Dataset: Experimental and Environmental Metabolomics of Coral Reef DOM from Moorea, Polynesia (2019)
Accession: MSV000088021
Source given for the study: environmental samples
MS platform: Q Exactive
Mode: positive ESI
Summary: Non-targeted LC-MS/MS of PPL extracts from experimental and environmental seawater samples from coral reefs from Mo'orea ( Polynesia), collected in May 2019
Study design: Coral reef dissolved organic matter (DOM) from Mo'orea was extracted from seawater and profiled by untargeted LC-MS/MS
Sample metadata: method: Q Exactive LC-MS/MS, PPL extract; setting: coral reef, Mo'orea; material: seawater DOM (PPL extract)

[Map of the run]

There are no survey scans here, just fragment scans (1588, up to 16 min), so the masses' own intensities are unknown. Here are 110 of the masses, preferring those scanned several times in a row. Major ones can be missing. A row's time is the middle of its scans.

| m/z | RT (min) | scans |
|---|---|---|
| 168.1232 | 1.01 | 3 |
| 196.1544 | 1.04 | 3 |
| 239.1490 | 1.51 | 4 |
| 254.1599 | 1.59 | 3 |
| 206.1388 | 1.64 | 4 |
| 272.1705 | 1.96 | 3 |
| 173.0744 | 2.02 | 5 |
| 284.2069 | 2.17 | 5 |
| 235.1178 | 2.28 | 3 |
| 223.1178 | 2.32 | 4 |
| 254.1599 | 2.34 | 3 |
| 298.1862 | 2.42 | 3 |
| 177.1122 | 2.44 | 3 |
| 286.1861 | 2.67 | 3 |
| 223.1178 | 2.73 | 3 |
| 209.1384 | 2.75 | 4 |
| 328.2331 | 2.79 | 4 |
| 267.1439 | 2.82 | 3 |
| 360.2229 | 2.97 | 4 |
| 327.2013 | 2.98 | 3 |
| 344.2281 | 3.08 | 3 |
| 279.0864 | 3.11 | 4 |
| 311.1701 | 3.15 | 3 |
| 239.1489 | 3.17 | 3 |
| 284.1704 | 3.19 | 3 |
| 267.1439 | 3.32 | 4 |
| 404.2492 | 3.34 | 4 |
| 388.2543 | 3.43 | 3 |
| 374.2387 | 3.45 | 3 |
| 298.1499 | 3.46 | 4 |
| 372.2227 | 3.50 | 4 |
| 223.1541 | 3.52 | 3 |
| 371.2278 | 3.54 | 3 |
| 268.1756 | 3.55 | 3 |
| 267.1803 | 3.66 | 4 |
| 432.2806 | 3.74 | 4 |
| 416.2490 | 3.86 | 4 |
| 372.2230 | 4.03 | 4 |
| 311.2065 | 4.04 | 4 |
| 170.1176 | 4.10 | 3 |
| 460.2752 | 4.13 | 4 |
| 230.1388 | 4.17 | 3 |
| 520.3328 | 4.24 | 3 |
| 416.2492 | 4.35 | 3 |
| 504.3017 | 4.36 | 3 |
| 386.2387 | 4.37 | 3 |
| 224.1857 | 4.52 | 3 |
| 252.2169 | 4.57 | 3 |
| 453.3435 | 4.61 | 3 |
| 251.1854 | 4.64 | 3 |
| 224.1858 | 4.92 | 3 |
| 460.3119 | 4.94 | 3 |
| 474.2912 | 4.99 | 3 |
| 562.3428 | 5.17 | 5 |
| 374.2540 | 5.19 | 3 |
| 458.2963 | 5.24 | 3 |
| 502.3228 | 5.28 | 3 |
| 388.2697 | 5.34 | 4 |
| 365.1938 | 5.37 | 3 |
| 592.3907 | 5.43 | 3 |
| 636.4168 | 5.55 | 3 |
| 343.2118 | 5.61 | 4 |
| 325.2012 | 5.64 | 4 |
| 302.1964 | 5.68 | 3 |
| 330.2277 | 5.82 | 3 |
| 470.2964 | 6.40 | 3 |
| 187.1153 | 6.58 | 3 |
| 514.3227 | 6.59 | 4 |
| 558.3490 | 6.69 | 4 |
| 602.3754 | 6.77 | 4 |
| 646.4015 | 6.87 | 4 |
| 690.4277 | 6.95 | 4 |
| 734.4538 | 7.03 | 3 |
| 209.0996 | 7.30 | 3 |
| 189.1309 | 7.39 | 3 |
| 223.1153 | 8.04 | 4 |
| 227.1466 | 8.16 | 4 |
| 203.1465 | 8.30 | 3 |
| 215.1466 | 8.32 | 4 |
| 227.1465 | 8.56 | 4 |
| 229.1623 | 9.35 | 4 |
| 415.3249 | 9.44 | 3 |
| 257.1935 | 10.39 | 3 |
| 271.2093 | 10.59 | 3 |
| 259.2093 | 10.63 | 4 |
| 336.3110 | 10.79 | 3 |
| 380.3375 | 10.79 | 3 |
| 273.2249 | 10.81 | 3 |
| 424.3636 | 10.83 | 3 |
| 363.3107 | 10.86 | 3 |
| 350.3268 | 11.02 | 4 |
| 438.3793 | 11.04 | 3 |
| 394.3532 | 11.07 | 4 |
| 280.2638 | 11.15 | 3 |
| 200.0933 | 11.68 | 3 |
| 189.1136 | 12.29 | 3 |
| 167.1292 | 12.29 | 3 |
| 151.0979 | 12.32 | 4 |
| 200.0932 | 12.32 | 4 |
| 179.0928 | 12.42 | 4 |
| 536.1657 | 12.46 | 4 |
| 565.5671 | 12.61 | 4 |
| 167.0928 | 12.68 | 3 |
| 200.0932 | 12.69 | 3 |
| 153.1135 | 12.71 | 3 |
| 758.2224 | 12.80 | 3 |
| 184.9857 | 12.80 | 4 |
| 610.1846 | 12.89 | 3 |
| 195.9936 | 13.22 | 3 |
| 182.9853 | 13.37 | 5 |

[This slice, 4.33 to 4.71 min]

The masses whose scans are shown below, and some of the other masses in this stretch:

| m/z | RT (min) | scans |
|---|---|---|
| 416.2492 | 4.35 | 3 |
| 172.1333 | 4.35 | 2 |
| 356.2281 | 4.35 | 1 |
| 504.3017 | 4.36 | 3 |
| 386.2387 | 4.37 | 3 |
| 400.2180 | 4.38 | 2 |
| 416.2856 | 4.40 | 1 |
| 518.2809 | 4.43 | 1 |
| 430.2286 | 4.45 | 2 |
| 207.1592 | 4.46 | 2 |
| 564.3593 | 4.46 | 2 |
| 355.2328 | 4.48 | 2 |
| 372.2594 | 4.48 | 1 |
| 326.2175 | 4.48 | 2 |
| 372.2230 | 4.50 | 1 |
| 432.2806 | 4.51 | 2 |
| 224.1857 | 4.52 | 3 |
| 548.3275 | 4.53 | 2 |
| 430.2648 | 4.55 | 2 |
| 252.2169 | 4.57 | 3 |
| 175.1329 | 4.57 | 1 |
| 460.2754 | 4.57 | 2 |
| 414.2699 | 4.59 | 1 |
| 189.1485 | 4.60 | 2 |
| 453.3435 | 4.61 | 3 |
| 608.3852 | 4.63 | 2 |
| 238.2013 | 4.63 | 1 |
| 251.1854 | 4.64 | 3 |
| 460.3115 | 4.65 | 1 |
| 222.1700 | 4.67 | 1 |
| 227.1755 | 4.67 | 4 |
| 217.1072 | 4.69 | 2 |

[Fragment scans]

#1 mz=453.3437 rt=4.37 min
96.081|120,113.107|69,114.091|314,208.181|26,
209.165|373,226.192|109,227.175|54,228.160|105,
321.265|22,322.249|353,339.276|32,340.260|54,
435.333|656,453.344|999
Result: The ion is C24H45N4O4+. Confidence 0.99. Class: Lactams.
Peak formulas, by exact mass: 96.081 = C6H10N+; 113.107 = C6H13N2+; 114.091 = C6H12NO+; 209.165 = C12H21N2O+; 226.192 = C12H24N3O+; 227.175 = C12H23N2O2+; 228.160 = C12H22NO3+; 322.249 = C18H32N3O2+; 339.276 = C18H35N4O2+; 340.260 = C18H34N3O3+; 435.333 = C24H43N4O3+ loss of H2O; 453.344 = precursor

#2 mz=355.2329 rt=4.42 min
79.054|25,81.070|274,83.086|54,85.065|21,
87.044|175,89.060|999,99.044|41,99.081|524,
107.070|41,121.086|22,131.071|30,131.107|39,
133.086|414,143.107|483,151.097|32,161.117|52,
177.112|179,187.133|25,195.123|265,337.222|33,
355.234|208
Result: Ion C16H35O8+, likely [M+H]+ of C16H34O8; structure open. Confidence 0.98. Class: Organooxygen compounds.
Peak formulas, by exact mass: 81.070 = C6H9+; 83.086 = C6H11+; 87.044 = C4H7O2+; 89.060 = C4H9O2+; 99.044 = C5H7O2+; 99.081 = C6H11O+; 107.070 = C4H11O3+; 143.107 = C8H15O2+; 161.117 = C8H17O3+; 177.112 = C8H17O4+; 195.123 = C8H19O5+; 355.234 = precursor
Candidates for C16H34O8 [M+H]+, with the chance of each: CCC(CO)(COCCOCCO)COCCOCCOCCO (in silico): 0.15; other: 0.85

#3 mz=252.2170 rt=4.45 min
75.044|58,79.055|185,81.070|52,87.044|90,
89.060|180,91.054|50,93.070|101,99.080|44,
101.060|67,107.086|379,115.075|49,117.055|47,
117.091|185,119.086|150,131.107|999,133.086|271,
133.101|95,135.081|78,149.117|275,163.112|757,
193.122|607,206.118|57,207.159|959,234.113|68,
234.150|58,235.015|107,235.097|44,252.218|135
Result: Ion C12H30NO4+, likely [M+NH4]+ of C12H26O4; structure open. Confidence 0.87. Class: Organooxygen compounds. A better scan would help confirm this.
Peak formulas, by exact mass: 75.044 = C3H7O2+; 79.055 = C6H7+; 81.070 = C6H9+; 87.044 = C4H7O2+; 89.060 = C4H9O2+; 91.054 = C7H7+; 93.070 = C7H9+; 99.080 = C6H11O+; 101.060 = C5H9O2+; 107.086 = C8H11+; 115.075 = C6H11O2+; 117.055 = C5H9O3+; 117.091 = C6H13O2+; 119.086 = C9H11+; 131.107 = C7H15O2+; 149.117 = C7H17O3+; 207.159 = C10H23O4+ loss of C2H7N; 252.218 = precursor

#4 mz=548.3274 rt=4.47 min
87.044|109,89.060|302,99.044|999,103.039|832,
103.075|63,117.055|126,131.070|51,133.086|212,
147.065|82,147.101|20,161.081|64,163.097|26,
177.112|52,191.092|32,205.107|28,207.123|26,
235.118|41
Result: Ion C23H50NO13+, likely [M+NH4]+ of C23H46O13; structure open. Confidence 0.91.
Peak formulas, by exact mass: 87.044 = C4H7O2+; 89.060 = C4H9O2+; 99.044 = C5H7O2+; 103.039 = C4H7O3+; 103.075 = C5H11O2+; 117.055 = C5H9O3+; 131.070 = C6H11O3+; 147.065 = C6H11O4+; 161.081 = C7H13O4+; 177.112 = C8H17O4+; 235.118 = C10H19O6+
Candidates for C23H46O13 [M+NH4]+, with the chance of each: O=C(O)CCOCCOCCOCCOCCOCCOCCOCCOCCOCCOCCO: 0.13; O=C(CCOCCOCCOCCOCCOCCOCCOCCOCCOCCO)OCCO (in silico): 0.08; other: 0.79

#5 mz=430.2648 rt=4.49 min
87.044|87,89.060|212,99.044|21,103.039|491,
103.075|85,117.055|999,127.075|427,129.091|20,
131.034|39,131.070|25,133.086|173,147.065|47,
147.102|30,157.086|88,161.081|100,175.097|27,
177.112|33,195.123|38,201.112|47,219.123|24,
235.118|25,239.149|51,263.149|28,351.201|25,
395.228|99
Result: Ion C18H40NO10+, likely [M+NH4]+ of C18H36O10; structure open. Confidence 0.93.
Peak formulas, by exact mass: 87.044 = C4H7O2+; 89.060 = C4H9O2+; 103.039 = C4H7O3+; 103.075 = C5H11O2+; 117.055 = C5H9O3+; 127.075 = C7H11O2+; 147.065 = C6H11O4+; 157.086 = C8H13O3+; 161.081 = C7H13O4+; 201.112 = C10H17O4+; 239.149 = C10H23O6+; 395.228 = C18H35O9+ loss of H2O + NH3

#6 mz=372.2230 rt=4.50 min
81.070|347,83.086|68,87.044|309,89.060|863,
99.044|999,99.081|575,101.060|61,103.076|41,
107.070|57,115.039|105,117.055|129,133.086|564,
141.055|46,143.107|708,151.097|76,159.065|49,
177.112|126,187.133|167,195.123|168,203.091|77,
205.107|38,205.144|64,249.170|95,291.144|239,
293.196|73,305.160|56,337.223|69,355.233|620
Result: The ion is C15H34NO9+. This ion alone may not settle the call. Confidence 0.92.
Peak formulas, by exact mass: 81.070 = C6H9+; 83.086 = C6H11+; 87.044 = C4H7O2+; 89.060 = C4H9O2+; 99.044 = C5H7O2+; 99.081 = C6H11O+; 101.060 = C5H9O2+; 103.076 = C5H11O2+; 107.070 = C4H11O3+; 115.039 = C5H7O3+; 117.055 = C5H9O3+; 141.055 = C7H9O3+; 143.107 = C8H15O2+; 151.097 = C6H15O4+; 159.065 = C7H11O4+; 177.112 = C8H17O4+; 187.133 = C10H19O3+; 195.123 = C8H19O5+; 203.091 = C9H15O5+; 205.144 = C10H21O4+; 249.170 = C12H25O5+; 291.144 = C13H23O7+; 293.196 = C14H29O6+ loss of CH5NO3; 305.160 = C14H25O7+

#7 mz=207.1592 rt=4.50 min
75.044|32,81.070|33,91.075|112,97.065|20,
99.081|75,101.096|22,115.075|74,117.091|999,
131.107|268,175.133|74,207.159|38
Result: The ion is C10H23O4+. Confidence 1.00.
Peak formulas, by exact mass: 91.075 = C4H11O2+; 99.081 = C6H11O+; 117.091 = C6H13O2+ loss of C4H10O2; 131.107 = C7H15O2+ loss of C3H8O2; 175.133 = C9H19O3+ loss of CH4O; 207.159 = precursor

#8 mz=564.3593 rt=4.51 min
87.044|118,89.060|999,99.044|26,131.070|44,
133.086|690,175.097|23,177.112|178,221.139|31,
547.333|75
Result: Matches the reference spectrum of dodecaethylene glycol. Formula C24H50O13, ion [M+NH4]+, structure OCCOCCOCCOCCOCCOCCOCCOCCOCCOCCOCCOCCO. Stereochemistry is not determined. Compound class: Organooxygen compounds.
Peak formulas, by exact mass: 87.044 = C4H7O2+; 89.060 = C4H9O2+ (*CCOCCO); 131.070 = C6H11O3+; 175.097 = C8H15O4+; 177.112 = C8H17O4+ (*CCOCCOCCOCCO); 221.139 = C10H21O5+ (*CCOCCOCCOCCOCCO); 547.333 = C24H51O13+ loss of NH3

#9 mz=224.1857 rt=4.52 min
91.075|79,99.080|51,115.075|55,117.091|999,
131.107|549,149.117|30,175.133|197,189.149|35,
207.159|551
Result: Ion C10H26NO4+, likely [M+NH4]+ of C10H22O4; structure open. Confidence 0.98.
Peak formulas, by exact mass: 91.075 = C4H11O2+; 99.080 = C6H11O+; 115.075 = C6H11O2+; 117.091 = C6H13O2+; 131.107 = C7H15O2+; 175.133 = C9H19O3+; 207.159 = C10H23O4+ loss of NH3
Candidates for C10H22O4 [M+NH4]+, with the chance of each: COCC(C)OCC(C)OCC(C)O: 0.08; 3-[3-(3-methoxypropoxy)propoxy]propan-1-ol, COCCCOCCCOCCCO: 0.07; 1-[1-(2-methoxypropoxy)propan-2-yloxy]propan-2-ol, COC(C)COCC(C)OCC(C)O: 0.07; 1-[2-(2-methoxypropoxy)propoxy]propan-2-ol, COC(C)COC(C)COCC(C)O: 0.03; other: 0.75

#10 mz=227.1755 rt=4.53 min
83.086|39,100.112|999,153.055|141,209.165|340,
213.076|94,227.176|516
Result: The ion is C12H23N2O2+. Confidence 1.00.
Peak formulas, by exact mass: 100.112 = C6H14N+; 209.165 = C12H21N2O+ loss of H2O; 227.176 = precursor

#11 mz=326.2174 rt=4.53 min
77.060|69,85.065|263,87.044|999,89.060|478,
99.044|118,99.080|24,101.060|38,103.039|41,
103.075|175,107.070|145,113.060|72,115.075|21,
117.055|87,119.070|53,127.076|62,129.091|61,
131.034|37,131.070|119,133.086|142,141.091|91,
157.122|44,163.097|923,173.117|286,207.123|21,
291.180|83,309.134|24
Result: Ion C14H32NO7+, likely [M+NH4]+ of C14H28O7; structure open. Confidence 0.97.
Peak formulas, by exact mass: 77.060 = C3H9O2+; 85.065 = C5H9O+; 87.044 = C4H7O2+; 89.060 = C4H9O2+; 99.044 = C5H7O2+; 103.039 = C4H7O3+; 103.075 = C5H11O2+; 107.070 = C4H11O3+; 113.060 = C6H9O2+; 117.055 = C5H9O3+; 119.070 = C5H11O3+; 127.076 = C7H11O2+; 129.091 = C7H13O2+; 131.070 = C6H11O3+; 141.091 = C8H13O2+; 157.122 = C9H17O2+; 163.097 = C7H15O4+; 173.117 = C9H17O3+; 291.180 = C14H27O6+ loss of H2O + NH3

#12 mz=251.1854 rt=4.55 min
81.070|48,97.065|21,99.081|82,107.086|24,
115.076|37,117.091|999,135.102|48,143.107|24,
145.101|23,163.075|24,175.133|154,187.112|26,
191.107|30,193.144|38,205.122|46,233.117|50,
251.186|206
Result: Ion C12H27O5+, likely [M+H]+ of C12H26O5; structure open. Confidence 0.96. Class: Organooxygen compounds.
Peak formulas, by exact mass: 81.070 = C6H9+; 99.081 = C6H11O+; 117.091 = C6H13O2+; 135.102 = C6H15O3+; 175.133 = C9H19O3+ loss of C3H8O2; 251.186 = precursor
Candidates for C12H26O5 [M+H]+, with the chance of each: CC(O)COCC(C)OC(C)COCC(C)O: 0.29; Tetrapropylene glycol, CC(O)COC(C)COC(C)COC(C)CO: 0.18; CC(O)COC(C)COCC(C)OCC(C)O: 0.17; 1-[2-[2-(2-hydroxypropoxy)propoxy]propoxy]propan-2-ol, CC(O)COCC(C)OCC(C)OCC(C)O: 0.09; 3-[3-[3-(3-hydroxypropoxy)propoxy]propoxy]propan-1-ol, OCCCOCCCOCCCOCCCO: 0.09; other: 0.18

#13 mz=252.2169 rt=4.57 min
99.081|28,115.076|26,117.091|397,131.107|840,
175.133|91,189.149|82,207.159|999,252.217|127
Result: Ion C12H30NO4+, likely [M+NH4]+ of C12H26O4; structure open. Confidence 0.92. Class: Organooxygen compounds.
Peak formulas, by exact mass: 117.091 = C6H13O2+; 131.107 = C7H15O2+; 175.133 = C9H19O3+; 189.149 = C10H21O3+; 207.159 = C10H23O4+ loss of C2H7N; 252.217 = precursor

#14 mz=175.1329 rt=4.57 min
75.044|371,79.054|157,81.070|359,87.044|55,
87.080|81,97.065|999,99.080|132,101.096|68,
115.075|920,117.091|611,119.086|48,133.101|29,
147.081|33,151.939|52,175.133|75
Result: The ion is C9H19O3+. Confidence 1.00.
Peak formulas, by exact mass: 75.044 = C3H7O2+; 79.054 = C6H7+; 81.070 = C6H9+; 87.044 = C4H7O2+ loss of C5H12O; 87.080 = C5H11O+ loss of C4H8O2; 97.065 = C6H9O+; 99.080 = C6H11O+ loss of C3H8O2; 101.096 = C6H13O+ loss of C3H6O2; 115.075 = C6H11O2+ loss of C3H8O; 117.091 = C6H13O2+ loss of C3H6O; 175.133 = precursor

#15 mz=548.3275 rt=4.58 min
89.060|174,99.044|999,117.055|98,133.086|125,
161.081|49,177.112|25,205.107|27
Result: Ion C23H50NO13+, likely [M+NH4]+ of C23H46O13; structure open. Confidence 0.96.
Peak formulas, by exact mass: 89.060 = C4H9O2+; 99.044 = C5H7O2+; 117.055 = C5H9O3+; 161.081 = C7H13O4+
Candidates for C23H46O13 [M+NH4]+, with the chance of each: O=C(O)CCOCCOCCOCCOCCOCCOCCOCCOCCOCCOCCO: 0.13; O=C(CCOCCOCCOCCOCCOCCOCCOCCOCCOCCO)OCCO (in silico): 0.08; other: 0.79

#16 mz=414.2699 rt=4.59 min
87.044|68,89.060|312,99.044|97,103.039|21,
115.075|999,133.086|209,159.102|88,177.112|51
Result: Ion C18H40NO9+, likely [M+NH4]+ of C18H36O9; structure open. Confidence 0.92. Class: Organooxygen compounds.
Peak formulas, by exact mass: 87.044 = C4H7O2+; 89.060 = C4H9O2+; 99.044 = C5H7O2+; 115.075 = C6H11O2+; 159.102 = C8H15O3+; 177.112 = C8H17O4+
Candidates for C18H36O9 [M+NH4]+, with the chance of each: C=COCCOCCOCCOCCOCCOCCOCCOCCO: 0.46; CCCC(=O)OCCOCCOCCOCCOCCOCCOCCO: 0.05; 1,4,7,10,13,16,19,22,25-nonaoxacycloheptacosane, C1COCCOCCOCCOCCOCCOCCOCCOCCO1: 0.03; other: 0.46

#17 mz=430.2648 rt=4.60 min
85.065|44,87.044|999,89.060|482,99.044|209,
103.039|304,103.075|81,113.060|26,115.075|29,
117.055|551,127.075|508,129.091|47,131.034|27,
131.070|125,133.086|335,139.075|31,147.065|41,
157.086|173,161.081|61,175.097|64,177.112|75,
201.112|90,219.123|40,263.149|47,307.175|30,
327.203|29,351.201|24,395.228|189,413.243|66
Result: Ion C18H40NO10+, likely [M+NH4]+ of C18H36O10; structure open. Confidence 0.93.
Peak formulas, by exact mass: 85.065 = C5H9O+; 87.044 = C4H7O2+; 89.060 = C4H9O2+; 99.044 = C5H7O2+; 103.039 = C4H7O3+; 103.075 = C5H11O2+; 117.055 = C5H9O3+; 127.075 = C7H11O2+; 129.091 = C7H13O2+; 131.070 = C6H11O3+; 147.065 = C6H11O4+; 157.086 = C8H13O3+; 161.081 = C7H13O4+; 175.097 = C8H15O4+; 177.112 = C8H17O4+; 201.112 = C10H17O4+; 219.123 = C10H19O5+; 395.228 = C18H35O9+ loss of H2O + NH3

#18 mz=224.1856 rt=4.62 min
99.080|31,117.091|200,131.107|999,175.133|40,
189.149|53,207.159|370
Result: Ion C10H26NO4+, likely [M+NH4]+ of C10H22O4; structure open. Confidence 0.99. Class: Organooxygen compounds.
Peak formulas, by exact mass: 117.091 = C6H13O2+; 131.107 = C7H15O2+; 175.133 = C9H19O3+; 189.149 = C10H21O3+ loss of H2O + NH3; 207.159 = C10H23O4+ loss of NH3
Candidates for C10H22O4 [M+NH4]+, with the chance of each: COCC(C)OCC(C)OCC(C)O: 0.08; 3-[3-(3-methoxypropoxy)propoxy]propan-1-ol, COCCCOCCCOCCCO: 0.07; 1-[1-(2-methoxypropoxy)propan-2-yloxy]propan-2-ol, COC(C)COCC(C)OCC(C)O: 0.07; 1-[2-(2-methoxypropoxy)propoxy]propan-2-ol, COC(C)COC(C)COCC(C)O: 0.03; other: 0.75

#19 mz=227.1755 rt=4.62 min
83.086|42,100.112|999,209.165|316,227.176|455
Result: The ion is C12H23N2O2+. Confidence 1.00.
Peak formulas, by exact mass: 83.086 = C6H11+; 100.112 = C6H14N+; 209.165 = C12H21N2O+ loss of H2O; 227.176 = precursor

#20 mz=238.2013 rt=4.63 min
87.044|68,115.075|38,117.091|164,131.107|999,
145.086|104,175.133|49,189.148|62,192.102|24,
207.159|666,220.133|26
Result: Losses from the precursor: CH5N to 207.159. Formula: undetermined. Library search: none.

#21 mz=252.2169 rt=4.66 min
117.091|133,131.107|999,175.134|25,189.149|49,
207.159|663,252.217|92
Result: Ion C12H30NO4+, likely [M+NH4]+ of C12H26O4; structure open. Confidence 0.92. Class: Organooxygen compounds.
Peak formulas, by exact mass: 117.091 = C6H13O2+; 131.107 = C7H15O2+; 189.149 = C10H21O3+; 207.159 = C10H23O4+ loss of C2H7N; 252.217 = precursor

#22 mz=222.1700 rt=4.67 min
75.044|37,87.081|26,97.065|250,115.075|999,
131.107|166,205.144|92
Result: Ion C10H24NO4+, likely [M+NH4]+ of C10H20O4; structure open. Confidence 0.94.
Peak formulas, by exact mass: 97.065 = C6H9O+; 115.075 = C6H11O2+; 131.107 = C7H15O2+ loss of C3H9NO2; 205.144 = C10H21O4+ loss of NH3

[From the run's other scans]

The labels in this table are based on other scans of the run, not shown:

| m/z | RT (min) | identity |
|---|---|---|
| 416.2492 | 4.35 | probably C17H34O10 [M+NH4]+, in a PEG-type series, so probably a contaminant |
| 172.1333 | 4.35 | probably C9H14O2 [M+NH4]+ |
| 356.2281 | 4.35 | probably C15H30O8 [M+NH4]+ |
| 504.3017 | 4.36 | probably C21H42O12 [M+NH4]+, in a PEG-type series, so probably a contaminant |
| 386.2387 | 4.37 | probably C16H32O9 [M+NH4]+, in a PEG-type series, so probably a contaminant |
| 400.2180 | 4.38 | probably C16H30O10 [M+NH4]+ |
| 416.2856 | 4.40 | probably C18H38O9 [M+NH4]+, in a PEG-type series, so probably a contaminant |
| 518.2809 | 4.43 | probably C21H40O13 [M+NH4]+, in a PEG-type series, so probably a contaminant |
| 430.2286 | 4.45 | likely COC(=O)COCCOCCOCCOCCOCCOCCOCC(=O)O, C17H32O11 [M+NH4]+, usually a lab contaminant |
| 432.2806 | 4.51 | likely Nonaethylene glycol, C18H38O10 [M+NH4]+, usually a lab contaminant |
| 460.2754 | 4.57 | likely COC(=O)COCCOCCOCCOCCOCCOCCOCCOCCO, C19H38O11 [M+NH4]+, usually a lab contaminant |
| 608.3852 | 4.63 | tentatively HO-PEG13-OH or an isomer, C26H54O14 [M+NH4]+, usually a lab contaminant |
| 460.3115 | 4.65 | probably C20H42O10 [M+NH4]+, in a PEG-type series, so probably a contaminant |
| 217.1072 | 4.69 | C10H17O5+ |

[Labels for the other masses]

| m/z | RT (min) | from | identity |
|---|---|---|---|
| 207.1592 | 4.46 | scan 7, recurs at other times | C10H23O4+ (perhaps background, or a peak's tail) |
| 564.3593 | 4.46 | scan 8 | putatively dodecaethylene glycol, C24H50O13 [M+NH4]+, usually a lab contaminant |
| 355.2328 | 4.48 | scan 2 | probably C16H34O8 [M+H]+, in a PEG-type series, so probably a contaminant |
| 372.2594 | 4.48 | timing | probably [M+NH4]+ of the molecule that gives 355.2328 (C16H34O8), in a PEG-type series, so probably a contaminant |
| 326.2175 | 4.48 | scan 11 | probably C14H28O7 [M+NH4]+, in a PEG-type series, so probably a contaminant |
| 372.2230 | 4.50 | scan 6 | probably C15H34NO9+, in a PEG-type series, so probably a contaminant |
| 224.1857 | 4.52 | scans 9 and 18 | probably C10H22O4 [M+NH4]+ |
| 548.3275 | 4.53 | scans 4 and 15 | probably C23H46O13 [M+NH4]+, in a PEG-type series, so probably a contaminant |
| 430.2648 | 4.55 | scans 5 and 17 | probably C18H36O10 [M+NH4]+, in a PEG-type series, so probably a contaminant |
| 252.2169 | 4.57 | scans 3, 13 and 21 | probably C12H26O4 [M+NH4]+ |
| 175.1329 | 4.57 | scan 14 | C9H19O3+ |
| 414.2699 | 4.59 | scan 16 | probably C18H36O9 [M+NH4]+, in a PEG-type series, so probably a contaminant |
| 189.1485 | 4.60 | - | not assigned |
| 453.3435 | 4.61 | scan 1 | C24H45N4O4+ |
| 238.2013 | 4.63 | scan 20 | not assigned |
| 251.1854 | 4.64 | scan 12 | probably C12H26O5 [M+H]+ |
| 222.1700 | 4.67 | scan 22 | probably C10H20O4 [M+NH4]+ |
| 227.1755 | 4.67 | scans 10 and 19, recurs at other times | C12H23N2O2+ (perhaps background, or a peak's tail) |

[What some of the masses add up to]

- At 4.48 min, 2 masses probably come from one molecule, C16H34O8, in a PEG-type series, so probably a contaminant: 355.2328 [M+H]+ and 372.2594 [M+NH4]+.